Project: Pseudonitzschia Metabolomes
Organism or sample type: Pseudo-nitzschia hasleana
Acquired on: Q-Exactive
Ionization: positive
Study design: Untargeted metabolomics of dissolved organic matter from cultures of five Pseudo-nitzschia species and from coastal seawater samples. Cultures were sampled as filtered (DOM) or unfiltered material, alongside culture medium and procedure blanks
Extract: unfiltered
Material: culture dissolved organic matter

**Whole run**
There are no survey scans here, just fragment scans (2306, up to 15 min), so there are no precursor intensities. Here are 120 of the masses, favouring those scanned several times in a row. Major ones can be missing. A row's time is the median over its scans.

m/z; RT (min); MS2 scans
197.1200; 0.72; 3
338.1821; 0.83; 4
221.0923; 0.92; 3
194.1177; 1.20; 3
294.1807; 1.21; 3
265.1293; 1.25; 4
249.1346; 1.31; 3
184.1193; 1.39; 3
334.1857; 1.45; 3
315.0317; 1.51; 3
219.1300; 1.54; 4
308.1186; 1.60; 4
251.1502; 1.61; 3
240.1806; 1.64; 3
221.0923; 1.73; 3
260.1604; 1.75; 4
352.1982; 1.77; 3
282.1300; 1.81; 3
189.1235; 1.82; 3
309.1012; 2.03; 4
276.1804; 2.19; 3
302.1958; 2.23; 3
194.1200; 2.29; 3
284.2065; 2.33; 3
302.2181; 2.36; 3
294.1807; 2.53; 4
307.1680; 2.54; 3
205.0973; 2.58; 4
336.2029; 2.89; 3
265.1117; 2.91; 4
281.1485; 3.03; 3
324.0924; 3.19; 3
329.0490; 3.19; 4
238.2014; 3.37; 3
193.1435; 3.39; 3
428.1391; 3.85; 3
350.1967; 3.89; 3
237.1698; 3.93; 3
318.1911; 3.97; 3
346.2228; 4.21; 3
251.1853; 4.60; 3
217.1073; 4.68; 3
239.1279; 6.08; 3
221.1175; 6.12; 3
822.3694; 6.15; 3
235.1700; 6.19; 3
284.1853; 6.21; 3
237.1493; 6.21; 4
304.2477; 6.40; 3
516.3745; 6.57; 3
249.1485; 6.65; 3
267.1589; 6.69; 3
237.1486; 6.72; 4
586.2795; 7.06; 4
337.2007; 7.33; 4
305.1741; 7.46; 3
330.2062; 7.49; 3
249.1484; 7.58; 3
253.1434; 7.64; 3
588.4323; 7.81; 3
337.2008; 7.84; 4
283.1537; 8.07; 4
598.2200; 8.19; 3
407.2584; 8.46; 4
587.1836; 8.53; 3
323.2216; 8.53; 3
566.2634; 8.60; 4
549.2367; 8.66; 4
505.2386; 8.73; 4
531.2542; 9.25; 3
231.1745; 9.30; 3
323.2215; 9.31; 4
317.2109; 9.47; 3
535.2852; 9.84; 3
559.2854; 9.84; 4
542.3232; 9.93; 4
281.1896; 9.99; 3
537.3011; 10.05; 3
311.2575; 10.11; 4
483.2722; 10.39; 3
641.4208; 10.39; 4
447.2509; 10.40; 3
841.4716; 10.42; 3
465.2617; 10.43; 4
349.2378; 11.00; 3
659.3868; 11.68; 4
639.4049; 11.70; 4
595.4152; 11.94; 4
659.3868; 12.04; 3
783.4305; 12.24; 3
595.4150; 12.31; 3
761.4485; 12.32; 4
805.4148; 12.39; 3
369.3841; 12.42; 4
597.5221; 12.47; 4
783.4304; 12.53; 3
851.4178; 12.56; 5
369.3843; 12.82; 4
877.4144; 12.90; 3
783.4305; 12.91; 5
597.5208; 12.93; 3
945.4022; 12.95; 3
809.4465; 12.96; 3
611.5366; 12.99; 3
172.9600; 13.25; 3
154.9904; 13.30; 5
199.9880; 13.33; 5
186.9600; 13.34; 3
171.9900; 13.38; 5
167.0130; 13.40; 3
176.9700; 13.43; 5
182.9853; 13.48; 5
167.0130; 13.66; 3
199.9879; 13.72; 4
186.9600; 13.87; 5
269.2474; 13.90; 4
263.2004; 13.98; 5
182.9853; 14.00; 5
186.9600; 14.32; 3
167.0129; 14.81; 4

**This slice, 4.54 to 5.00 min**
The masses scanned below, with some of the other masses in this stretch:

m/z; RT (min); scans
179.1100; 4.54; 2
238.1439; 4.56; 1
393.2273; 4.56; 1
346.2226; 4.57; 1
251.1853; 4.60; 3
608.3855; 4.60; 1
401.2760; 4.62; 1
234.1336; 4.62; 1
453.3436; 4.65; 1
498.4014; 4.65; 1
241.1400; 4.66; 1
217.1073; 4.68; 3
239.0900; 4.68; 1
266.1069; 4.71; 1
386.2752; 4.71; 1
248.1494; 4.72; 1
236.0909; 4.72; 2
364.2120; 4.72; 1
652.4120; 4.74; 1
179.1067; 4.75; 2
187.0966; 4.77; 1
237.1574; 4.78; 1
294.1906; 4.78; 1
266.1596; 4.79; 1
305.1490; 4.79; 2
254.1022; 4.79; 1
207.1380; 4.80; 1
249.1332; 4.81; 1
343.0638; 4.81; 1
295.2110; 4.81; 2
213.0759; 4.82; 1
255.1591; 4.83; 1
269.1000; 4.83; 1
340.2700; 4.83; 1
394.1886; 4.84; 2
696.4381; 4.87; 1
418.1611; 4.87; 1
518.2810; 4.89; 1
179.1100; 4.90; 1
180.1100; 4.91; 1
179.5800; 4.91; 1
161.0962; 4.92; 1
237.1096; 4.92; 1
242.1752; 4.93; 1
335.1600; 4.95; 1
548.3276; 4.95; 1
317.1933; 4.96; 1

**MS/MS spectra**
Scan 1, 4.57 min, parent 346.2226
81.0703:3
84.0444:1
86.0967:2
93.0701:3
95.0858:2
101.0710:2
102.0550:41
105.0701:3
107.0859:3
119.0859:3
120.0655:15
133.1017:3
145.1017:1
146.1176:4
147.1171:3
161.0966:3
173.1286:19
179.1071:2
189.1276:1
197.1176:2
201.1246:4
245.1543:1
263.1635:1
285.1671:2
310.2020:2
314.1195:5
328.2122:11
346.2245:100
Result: Likely formula C17H31NO6 ([M+H]+, ion C17H32NO6+).
Fragment ions:
- m/z 346.2245 C17H32NO6+ (precursor)
- m/z 328.2122 C17H30NO5+ (loss of H2O)
- m/z 310.2020 C17H28NO4+ (loss of 2 H2O)
- m/z 197.1176 C11H17O3+
- m/z 179.1071 C11H15O2+
- m/z 161.0966 C11H13O+
- m/z 147.1171 C11H15+
- m/z 146.1176 C7H16NO2+
- m/z 133.1017 C10H13+
- m/z 120.0655 C4H10NO3+
- m/z 119.0859 C9H11+
- m/z 107.0859 C8H11+
- m/z 105.0701 C8H9+
- m/z 102.0550 C4H8NO2+
- m/z 95.0858 C7H11+
- m/z 93.0701 C7H9+
- m/z 86.0967 C5H12N+
- m/z 81.0703 C6H9+

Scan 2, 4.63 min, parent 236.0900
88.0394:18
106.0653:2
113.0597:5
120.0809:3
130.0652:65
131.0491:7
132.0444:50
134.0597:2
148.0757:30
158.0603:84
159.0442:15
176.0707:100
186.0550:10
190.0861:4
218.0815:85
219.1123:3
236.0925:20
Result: Small ions: 130.0652 C9H8N+, 88.0394 C3H6NO2+.

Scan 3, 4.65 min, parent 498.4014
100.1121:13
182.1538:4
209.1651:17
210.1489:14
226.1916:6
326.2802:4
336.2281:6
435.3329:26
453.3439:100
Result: Best ion formula, uncertain: C25H56NO8+. This spectrum alone may not be enough to confirm it.
Fragment ions:
- m/z 453.3439 C23H49O8+ (loss of C2H7N)
- m/z 435.3329 C23H47O7+
- m/z 210.1489 C12H20NO2+
Candidates for C25H52O8 [M+NH4]+, with the chance of each:
- CCCCCCCCCCCOCCOCCOCCOCCOCCOCCOCCO: 29%
- something else: 71%

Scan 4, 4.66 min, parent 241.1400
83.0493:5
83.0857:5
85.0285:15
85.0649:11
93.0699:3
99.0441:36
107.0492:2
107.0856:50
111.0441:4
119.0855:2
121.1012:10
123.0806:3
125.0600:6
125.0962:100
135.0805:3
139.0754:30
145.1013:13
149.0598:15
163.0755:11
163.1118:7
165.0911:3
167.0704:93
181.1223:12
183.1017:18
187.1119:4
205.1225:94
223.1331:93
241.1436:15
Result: Small ions: 85.0649 C5H9O+, 83.0857 C6H11+.

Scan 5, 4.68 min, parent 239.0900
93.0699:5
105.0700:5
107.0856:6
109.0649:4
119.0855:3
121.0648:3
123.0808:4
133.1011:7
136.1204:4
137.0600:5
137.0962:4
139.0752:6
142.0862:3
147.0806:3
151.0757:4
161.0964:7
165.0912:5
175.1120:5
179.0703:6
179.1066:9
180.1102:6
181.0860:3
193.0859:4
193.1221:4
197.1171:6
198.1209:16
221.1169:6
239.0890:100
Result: Composition C10H16NaO5+; not identified further. This ion alone may not settle the call.
Fragment ions:
- m/z 239.0890 C10H16NaO5+ (precursor)
- m/z 181.0860 C10H13O3+
- m/z 179.0703 C10H11O3+
- m/z 165.0912 C10H13O2+
- m/z 151.0757 C9H11O2+
- m/z 147.0806 C10H11O+
- m/z 139.0752 C8H11O2+
- m/z 137.0962 C9H13O+
- m/z 137.0600 C8H9O2+
- m/z 123.0808 C8H11O+
- m/z 121.0648 C8H9O+
- m/z 119.0855 C9H11+
- m/z 109.0649 C7H9O+
- m/z 107.0856 C8H11+
- m/z 105.0700 C8H9+
- m/z 93.0699 C7H9+

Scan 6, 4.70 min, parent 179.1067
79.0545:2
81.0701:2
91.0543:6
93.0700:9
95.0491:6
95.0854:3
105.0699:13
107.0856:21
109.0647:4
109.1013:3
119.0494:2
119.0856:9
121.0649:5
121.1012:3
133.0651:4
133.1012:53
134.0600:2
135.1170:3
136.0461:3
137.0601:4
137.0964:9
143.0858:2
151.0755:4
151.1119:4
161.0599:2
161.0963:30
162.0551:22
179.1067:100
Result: Likely formula C11H14O2 ([M+H]+, ion C11H15O2+).
Fragment ions:
- m/z 179.1067 C11H15O2+ (precursor)
- m/z 161.0963 C11H13O+ (loss of H2O)
- m/z 151.1119 C10H15O+ (loss of CO)
- m/z 151.0755 C9H11O2+ (loss of C2H4)
- m/z 143.0858 C11H11+ (loss of 2 H2O)
- m/z 137.0964 C9H13O+ (loss of C2H2O)
- m/z 137.0601 C8H9O2+ (loss of C3H6)
- m/z 135.1170 C10H15+ (loss of CO2)
- m/z 133.1012 C10H13+ (loss of CH2O2)
- m/z 133.0651 C9H9O+ (loss of C2H6O)
- m/z 121.1012 C9H13+ (loss of C2H2O2)
- m/z 121.0649 C8H9O+ (loss of C3H6O)
- m/z 119.0856 C9H11+ (loss of C2H4O2)
- m/z 119.0494 C8H7O+ (loss of C3H8O)
- m/z 109.1013 C8H13+ (loss of C3H2O2)
- m/z 109.0647 C7H9O+ (loss of C4H6O)
- m/z 107.0856 C8H11+ (loss of C3H4O2)
- m/z 105.0699 C8H9+ (loss of C3H6O2)
- m/z 95.0854 C7H11+ (loss of C4H4O2)
- m/z 95.0491 C6H7O+ (loss of C5H8O)
- m/z 93.0700 C7H9+ (loss of C4H6O2)
- m/z 91.0543 C7H7+ (loss of C4H8O2)
- m/z 81.0701 C6H9+ (loss of C5H6O2)
- m/z 79.0545 C6H7+
Candidates, with the chance of each:
- Loliolide, CC1(C)CC(O)CC2(C)OC(=O)C=C12 as [M+H-H2O]+: 19%
- 4a,7-dimethyl-6,8a-dihydro-5H-chromen-2-one, CC1=CC2OC(=O)C=CC2(C)CC1 as [M+H]+: 4%
- something else: 77%

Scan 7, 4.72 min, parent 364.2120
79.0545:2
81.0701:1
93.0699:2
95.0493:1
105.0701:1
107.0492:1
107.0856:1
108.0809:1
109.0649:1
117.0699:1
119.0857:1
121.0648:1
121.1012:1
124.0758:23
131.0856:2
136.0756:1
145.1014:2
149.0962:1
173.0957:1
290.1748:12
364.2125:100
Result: Best ion formula, uncertain: C20H30NO5+.
Fragment ions:
- m/z 364.2125 C20H30NO5+ (precursor)
- m/z 290.1748 C17H24NO3+ (loss of C3H6O2)
- m/z 145.1014 C11H13+
- m/z 131.0856 C10H11+
- m/z 124.0758 C7H10NO+
- m/z 121.0648 C8H9O+
- m/z 105.0701 C8H9+
- m/z 95.0493 C6H7O+
- m/z 93.0699 C7H9+
- m/z 79.0545 C6H7+

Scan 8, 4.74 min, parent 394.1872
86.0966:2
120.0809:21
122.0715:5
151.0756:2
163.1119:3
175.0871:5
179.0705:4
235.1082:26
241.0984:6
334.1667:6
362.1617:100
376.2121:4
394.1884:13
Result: Best ion formula, uncertain: C21H24N5O3+.
Fragment ions:
- m/z 394.1884 C21H24N5O3+ (precursor)
- m/z 362.1617 C20H20N5O2+ (loss of CH4O)
- m/z 334.1667 C19H20N5O+ (loss of C2H4O2)
- m/z 241.0984 C14H13N2O2+
- m/z 235.1082 C12H15N2O3+
- m/z 175.0871 C10H11N2O+
- m/z 122.0715 C6H8N3+
- m/z 120.0809 C8H10N+

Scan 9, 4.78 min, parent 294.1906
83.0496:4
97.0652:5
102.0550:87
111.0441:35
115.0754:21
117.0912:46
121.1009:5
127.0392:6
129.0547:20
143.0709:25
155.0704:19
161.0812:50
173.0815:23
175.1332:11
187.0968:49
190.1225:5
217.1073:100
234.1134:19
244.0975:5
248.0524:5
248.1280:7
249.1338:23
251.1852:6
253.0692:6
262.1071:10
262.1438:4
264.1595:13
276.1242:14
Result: Best ion formula, uncertain: C13H28NO6+. This scan alone may not settle the call.
Fragment ions:
- m/z 251.1852 C12H27O5+ (loss of HNCO)
- m/z 249.1338 C11H21O6+ (loss of C2H7N)
- m/z 217.1073 C10H17O5+
- m/z 190.1225 C12H16NO+
- m/z 175.1332 C9H19O3+
- m/z 161.0812 C7H13O4+
- m/z 155.0704 C8H11O3+
- m/z 143.0709 C7H11O3+
- m/z 129.0547 C6H9O3+
- m/z 127.0392 C6H7O3+
- m/z 121.1009 C9H13+
- m/z 117.0912 C6H13O2+
- m/z 115.0754 C6H11O2+
- m/z 111.0441 C6H7O2+
- m/z 97.0652 C6H9O+
- m/z 83.0496 C5H7O+

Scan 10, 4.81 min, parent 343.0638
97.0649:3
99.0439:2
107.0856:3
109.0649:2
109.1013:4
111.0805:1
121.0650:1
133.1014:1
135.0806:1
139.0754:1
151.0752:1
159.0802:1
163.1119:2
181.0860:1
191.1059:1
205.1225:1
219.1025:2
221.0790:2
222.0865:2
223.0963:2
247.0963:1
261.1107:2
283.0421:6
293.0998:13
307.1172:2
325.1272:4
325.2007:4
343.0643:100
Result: Best ion formula, uncertain: C12H16NaO10+. This ion alone may not settle the call.
Fragment ions:
- m/z 343.0643 C12H16NaO10+ (precursor)
- m/z 283.0421 C10H12NaO8+ (loss of C2H4O2)
- m/z 221.0790 C10H14NaO4+
- m/z 181.0860 C10H13O3+
- m/z 151.0752 C9H11O2+
- m/z 139.0754 C8H11O2+
- m/z 135.0806 C9H11O+
- m/z 121.0650 C8H9O+
- m/z 111.0805 C7H11O+
- m/z 109.1013 C8H13+
- m/z 109.0649 C7H9O+
- m/z 107.0856 C8H11+
- m/z 99.0439 C5H7O2+
- m/z 97.0649 C6H9O+

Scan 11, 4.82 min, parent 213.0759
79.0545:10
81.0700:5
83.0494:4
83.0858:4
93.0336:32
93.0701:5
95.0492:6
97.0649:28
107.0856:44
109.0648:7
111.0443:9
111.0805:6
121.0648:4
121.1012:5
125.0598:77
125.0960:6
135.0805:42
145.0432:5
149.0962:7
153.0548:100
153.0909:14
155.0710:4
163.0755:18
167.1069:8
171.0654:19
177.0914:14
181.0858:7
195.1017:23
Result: Likely formula C10H12O5 ([M+H]+, ion C10H13O5+).
Fragment ions:
- m/z 171.0654 C8H11O4+ (loss of C2H2O)
- m/z 153.0548 C8H9O3+ (loss of C2H4O2)
- m/z 135.0805 C9H11O+ (loss of CH2O4)
- m/z 125.0960 C8H13O+ (loss of C2O4)
- m/z 125.0598 C7H9O2+ (loss of C3H4O3)
- m/z 121.0648 C8H9O+ (loss of C2H4O4)
- m/z 111.0805 C7H11O+
- m/z 111.0443 C6H7O2+
- m/z 109.0648 C7H9O+
- m/z 107.0856 C8H11+
- m/z 97.0649 C6H9O+
- m/z 95.0492 C6H7O+
- m/z 93.0701 C7H9+
- m/z 93.0336 C6H5O+
- m/z 81.0700 C6H9+
- m/z 79.0545 C6H7+

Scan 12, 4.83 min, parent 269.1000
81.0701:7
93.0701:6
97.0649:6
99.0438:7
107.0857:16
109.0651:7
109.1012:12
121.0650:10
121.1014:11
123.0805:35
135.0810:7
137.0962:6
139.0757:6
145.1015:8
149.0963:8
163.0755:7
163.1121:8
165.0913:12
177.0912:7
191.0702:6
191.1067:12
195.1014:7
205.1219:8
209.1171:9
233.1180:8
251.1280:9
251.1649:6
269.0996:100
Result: Small ions: 145.1015 C11H13+, 137.0962 C9H13O+, 123.0805 C8H11O+, 109.1012 C8H13+, 109.0651 C7H9O+, 107.0857 C8H11+, 97.0649 C6H9O+, 93.0701 C7H9+, 81.0701 C6H9+.

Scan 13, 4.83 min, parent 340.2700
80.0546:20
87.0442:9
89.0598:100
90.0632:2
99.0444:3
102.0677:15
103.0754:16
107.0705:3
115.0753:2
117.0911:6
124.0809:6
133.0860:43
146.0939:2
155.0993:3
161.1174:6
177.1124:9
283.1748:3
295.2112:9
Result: Best ion formula, uncertain: C16H38NO6+.
Fragment ions:
- m/z 295.2112 C14H31O6+ (loss of C2H7N)
- m/z 177.1124 C8H17O4+
- m/z 161.1174 C8H17O3+
- m/z 133.0860 C6H13O3+
- m/z 117.0911 C6H13O2+
- m/z 103.0754 C5H11O2+
- m/z 89.0598 C4H9O2+
- m/z 87.0442 C4H7O2+
Candidates for C16H34O6 [M+NH4]+, with the chance of each:
- CC(C)OCCOCCOCCOCCOCCOC(C)C: 10%
- something else: 90%

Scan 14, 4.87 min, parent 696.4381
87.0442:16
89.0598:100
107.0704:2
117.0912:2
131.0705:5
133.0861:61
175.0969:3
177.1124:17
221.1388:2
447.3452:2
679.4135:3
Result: Likely HO-PEG15-OH, OCCOCCOCCOCCOCCOCCOCCOCCOCCOCCOCCOCCOCCOCCOCCO (C30H62O16, [M+NH4]+). Likely class: Organooxygen compounds.
Fragment ions:
- m/z 177.1124 C8H17O4+
- m/z 133.0861 C6H13O3+
- m/z 131.0705 C6H11O3+
- m/z 89.0598 C4H9O2+
- m/z 87.0442 C4H7O2+
Candidates for C30H62O16 [M+NH4]+, with the chance of each:
- HO-PEG15-OH, OCCOCCOCCOCCOCCOCCOCCOCCOCCOCCOCCOCCOCCOCCOCCO: 89%
- something else: 11%

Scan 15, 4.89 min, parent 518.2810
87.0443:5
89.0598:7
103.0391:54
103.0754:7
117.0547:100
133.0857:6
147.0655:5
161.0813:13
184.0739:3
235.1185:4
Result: [M+NH4]+ of C21H40O13; best candidate, uncertain: COC(=O)COCCOCCOCCOCCOCCOCCOCCOCCOCC(=O)O. Likely class: Carboxylic acids and derivatives.
Fragment ions:
- m/z 161.0813 C7H13O4+
- m/z 147.0655 C6H11O4+
- m/z 133.0857 C6H13O3+
- m/z 117.0547 C5H9O3+
- m/z 103.0754 C5H11O2+
- m/z 103.0391 C4H7O3+
- m/z 89.0598 C4H9O2+
- m/z 87.0443 C4H7O2+
Candidates for C21H40O13 [M+NH4]+, with the chance of each:
- COC(=O)COCCOCCOCCOCCOCCOCCOCCOCCOCC(=O)O: 67%
- something else: 33%

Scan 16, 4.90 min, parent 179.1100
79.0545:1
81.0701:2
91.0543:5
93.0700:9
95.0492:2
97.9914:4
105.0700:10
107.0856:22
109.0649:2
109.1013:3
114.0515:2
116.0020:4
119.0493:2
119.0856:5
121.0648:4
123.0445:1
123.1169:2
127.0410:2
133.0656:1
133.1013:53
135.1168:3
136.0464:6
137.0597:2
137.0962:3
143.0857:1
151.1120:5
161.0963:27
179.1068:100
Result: Unassigned.

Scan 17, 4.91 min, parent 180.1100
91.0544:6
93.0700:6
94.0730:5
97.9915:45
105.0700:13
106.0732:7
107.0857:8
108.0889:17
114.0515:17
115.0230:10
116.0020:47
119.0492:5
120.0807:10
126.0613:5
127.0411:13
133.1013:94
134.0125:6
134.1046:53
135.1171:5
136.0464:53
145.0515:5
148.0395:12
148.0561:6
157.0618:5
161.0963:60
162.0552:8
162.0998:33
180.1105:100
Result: Precursor loses H2O to 162.0998, CH2O2 to 134.1046.

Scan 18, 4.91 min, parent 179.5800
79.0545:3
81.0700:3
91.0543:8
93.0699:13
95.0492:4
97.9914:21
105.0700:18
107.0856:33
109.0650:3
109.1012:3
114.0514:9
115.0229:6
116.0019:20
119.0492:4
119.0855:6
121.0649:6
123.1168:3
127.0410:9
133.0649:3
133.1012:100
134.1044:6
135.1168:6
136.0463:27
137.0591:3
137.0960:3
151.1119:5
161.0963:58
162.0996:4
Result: No annotation.

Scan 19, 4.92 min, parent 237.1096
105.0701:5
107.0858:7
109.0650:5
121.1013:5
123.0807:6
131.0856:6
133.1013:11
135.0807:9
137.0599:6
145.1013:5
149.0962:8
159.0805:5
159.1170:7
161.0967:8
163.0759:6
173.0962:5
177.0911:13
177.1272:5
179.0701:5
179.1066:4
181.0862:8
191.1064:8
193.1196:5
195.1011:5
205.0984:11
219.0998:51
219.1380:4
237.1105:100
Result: Best ion formula, uncertain: C11H18NaO4+. This ion alone may not settle the call.
Fragment ions:
- m/z 237.1105 C11H18NaO4+ (precursor)
- m/z 219.0998 C11H16NaO3+ (loss of H2O)
- m/z 195.1011 C11H15O3+
- m/z 193.1196 C10H18NaO2+ (loss of CO2)
- m/z 181.0862 C10H13O3+
- m/z 179.1066 C11H15O2+
- m/z 177.0911 C11H13O2+
- m/z 163.0759 C10H11O2+
- m/z 161.0967 C11H13O+
- m/z 159.0805 C11H11O+
- m/z 149.0962 C10H13O+
- m/z 145.1013 C11H13+
- m/z 137.0599 C8H9O2+
- m/z 135.0807 C9H11O+
- m/z 133.1013 C10H13+
- m/z 131.0856 C10H11+
- m/z 123.0807 C8H11O+
- m/z 121.1013 C9H13+
- m/z 109.0650 C7H9O+
- m/z 107.0858 C8H11+
- m/z 105.0701 C8H9+

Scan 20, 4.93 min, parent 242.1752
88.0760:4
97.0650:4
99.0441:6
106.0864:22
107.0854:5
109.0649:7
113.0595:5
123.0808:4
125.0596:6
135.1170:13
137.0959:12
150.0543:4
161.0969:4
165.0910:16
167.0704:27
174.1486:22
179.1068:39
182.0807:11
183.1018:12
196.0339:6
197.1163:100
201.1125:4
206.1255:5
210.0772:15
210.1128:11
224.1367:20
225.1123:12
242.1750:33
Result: Best ion formula, uncertain: C13H24NO3+. This spectrum alone may not be enough to confirm it.

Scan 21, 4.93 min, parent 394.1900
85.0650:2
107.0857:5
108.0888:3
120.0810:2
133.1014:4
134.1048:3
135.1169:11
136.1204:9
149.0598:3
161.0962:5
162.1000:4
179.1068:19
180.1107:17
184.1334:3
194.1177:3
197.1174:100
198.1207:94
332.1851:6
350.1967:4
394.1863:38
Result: Small ions: 135.1169 C10H15+, 107.0857 C8H11+.

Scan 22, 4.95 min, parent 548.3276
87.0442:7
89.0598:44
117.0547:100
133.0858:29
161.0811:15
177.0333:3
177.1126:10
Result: Likely COC(=O)COCCOCCOCCOCCOCCOCCOCCOCCOCCOCCO (C23H46O13, [M+NH4]+). Likely class: Carboxylic acids and derivatives.
Fragment ions:
- m/z 177.1126 C8H17O4+
- m/z 161.0811 C7H13O4+
- m/z 133.0858 C6H13O3+
- m/z 117.0547 C5H9O3+
- m/z 89.0598 C4H9O2+
- m/z 87.0442 C4H7O2+
Candidates for C23H46O13 [M+NH4]+, with the chance of each:
- COC(=O)COCCOCCOCCOCCOCCOCCOCCOCCOCCOCCO: 73%
- O=C(O)CCOCCOCCOCCOCCOCCOCCOCCOCCOCCOCCO: 4%
- something else: 23%

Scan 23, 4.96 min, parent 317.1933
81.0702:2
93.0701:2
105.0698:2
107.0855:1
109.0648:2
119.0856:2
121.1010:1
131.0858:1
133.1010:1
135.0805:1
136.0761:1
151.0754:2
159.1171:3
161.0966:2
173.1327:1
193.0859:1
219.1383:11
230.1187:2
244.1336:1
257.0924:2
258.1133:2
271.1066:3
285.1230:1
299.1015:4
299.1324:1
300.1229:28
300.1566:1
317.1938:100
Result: Composition C14H30NaO6+; not identified further. This ion alone may not settle the call.

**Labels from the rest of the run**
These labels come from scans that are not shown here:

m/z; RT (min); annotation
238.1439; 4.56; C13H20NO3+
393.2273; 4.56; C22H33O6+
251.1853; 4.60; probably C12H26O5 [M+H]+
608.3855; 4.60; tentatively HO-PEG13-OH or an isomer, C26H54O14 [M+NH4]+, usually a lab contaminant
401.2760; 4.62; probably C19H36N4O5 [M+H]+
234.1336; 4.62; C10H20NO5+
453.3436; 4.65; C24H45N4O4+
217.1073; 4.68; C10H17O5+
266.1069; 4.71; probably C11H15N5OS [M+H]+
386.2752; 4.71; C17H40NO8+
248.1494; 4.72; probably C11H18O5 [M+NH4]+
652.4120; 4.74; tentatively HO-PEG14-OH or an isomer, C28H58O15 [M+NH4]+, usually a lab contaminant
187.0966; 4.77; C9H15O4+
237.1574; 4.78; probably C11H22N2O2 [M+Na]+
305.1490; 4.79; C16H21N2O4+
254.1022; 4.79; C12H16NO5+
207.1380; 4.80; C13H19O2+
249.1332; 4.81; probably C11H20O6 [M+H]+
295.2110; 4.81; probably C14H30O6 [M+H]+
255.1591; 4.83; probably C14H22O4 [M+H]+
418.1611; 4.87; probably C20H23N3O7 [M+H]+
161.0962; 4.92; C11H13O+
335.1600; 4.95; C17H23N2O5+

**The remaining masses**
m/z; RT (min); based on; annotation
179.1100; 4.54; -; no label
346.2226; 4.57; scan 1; probably C17H31NO6 [M+H]+
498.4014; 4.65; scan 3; tentatively C25H56NO8+
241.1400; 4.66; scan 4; no label
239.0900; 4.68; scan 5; probably C10H16NaO5+
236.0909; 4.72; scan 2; no label
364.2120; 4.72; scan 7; tentatively C20H30NO5+
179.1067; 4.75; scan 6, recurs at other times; probably C11H14O2 [M+H]+ (perhaps background, or a peak's tail)
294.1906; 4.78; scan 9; tentatively C13H28NO6+
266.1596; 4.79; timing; probably [M+NH4]+ of the molecule that gives 249.1332 (C11H20O6)
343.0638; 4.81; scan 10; tentatively C12H16NaO10+
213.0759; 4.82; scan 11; probably C10H12O5 [M+H]+
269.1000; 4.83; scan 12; no label
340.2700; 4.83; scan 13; tentatively C16H38NO6+
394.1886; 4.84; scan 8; tentatively C21H24N5O3+
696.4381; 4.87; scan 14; likely HO-PEG15-OH, C30H62O16 [M+NH4]+, usually a lab contaminant
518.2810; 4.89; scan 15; tentatively COC(=O)COCCOCCOCCOCCOCCOCCOCCOCCOCC(=O)O, C21H40O13 [M+NH4]+, usually a lab contaminant
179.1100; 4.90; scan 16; no label
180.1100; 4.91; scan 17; no label
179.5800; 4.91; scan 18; no label
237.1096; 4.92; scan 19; tentatively C11H18NaO4+
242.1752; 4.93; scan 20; tentatively C13H24NO3+
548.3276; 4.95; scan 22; likely COC(=O)COCCOCCOCCOCCOCCOCCOCCOCCOCCOCCO, C23H46O13 [M+NH4]+, usually a lab contaminant
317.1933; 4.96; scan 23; probably C14H30NaO6+

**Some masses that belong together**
- At 4.81 min, 2 masses probably come from one molecule, C11H20O6: 249.1332 [M+H]+ and 266.1596 [M+NH4]+.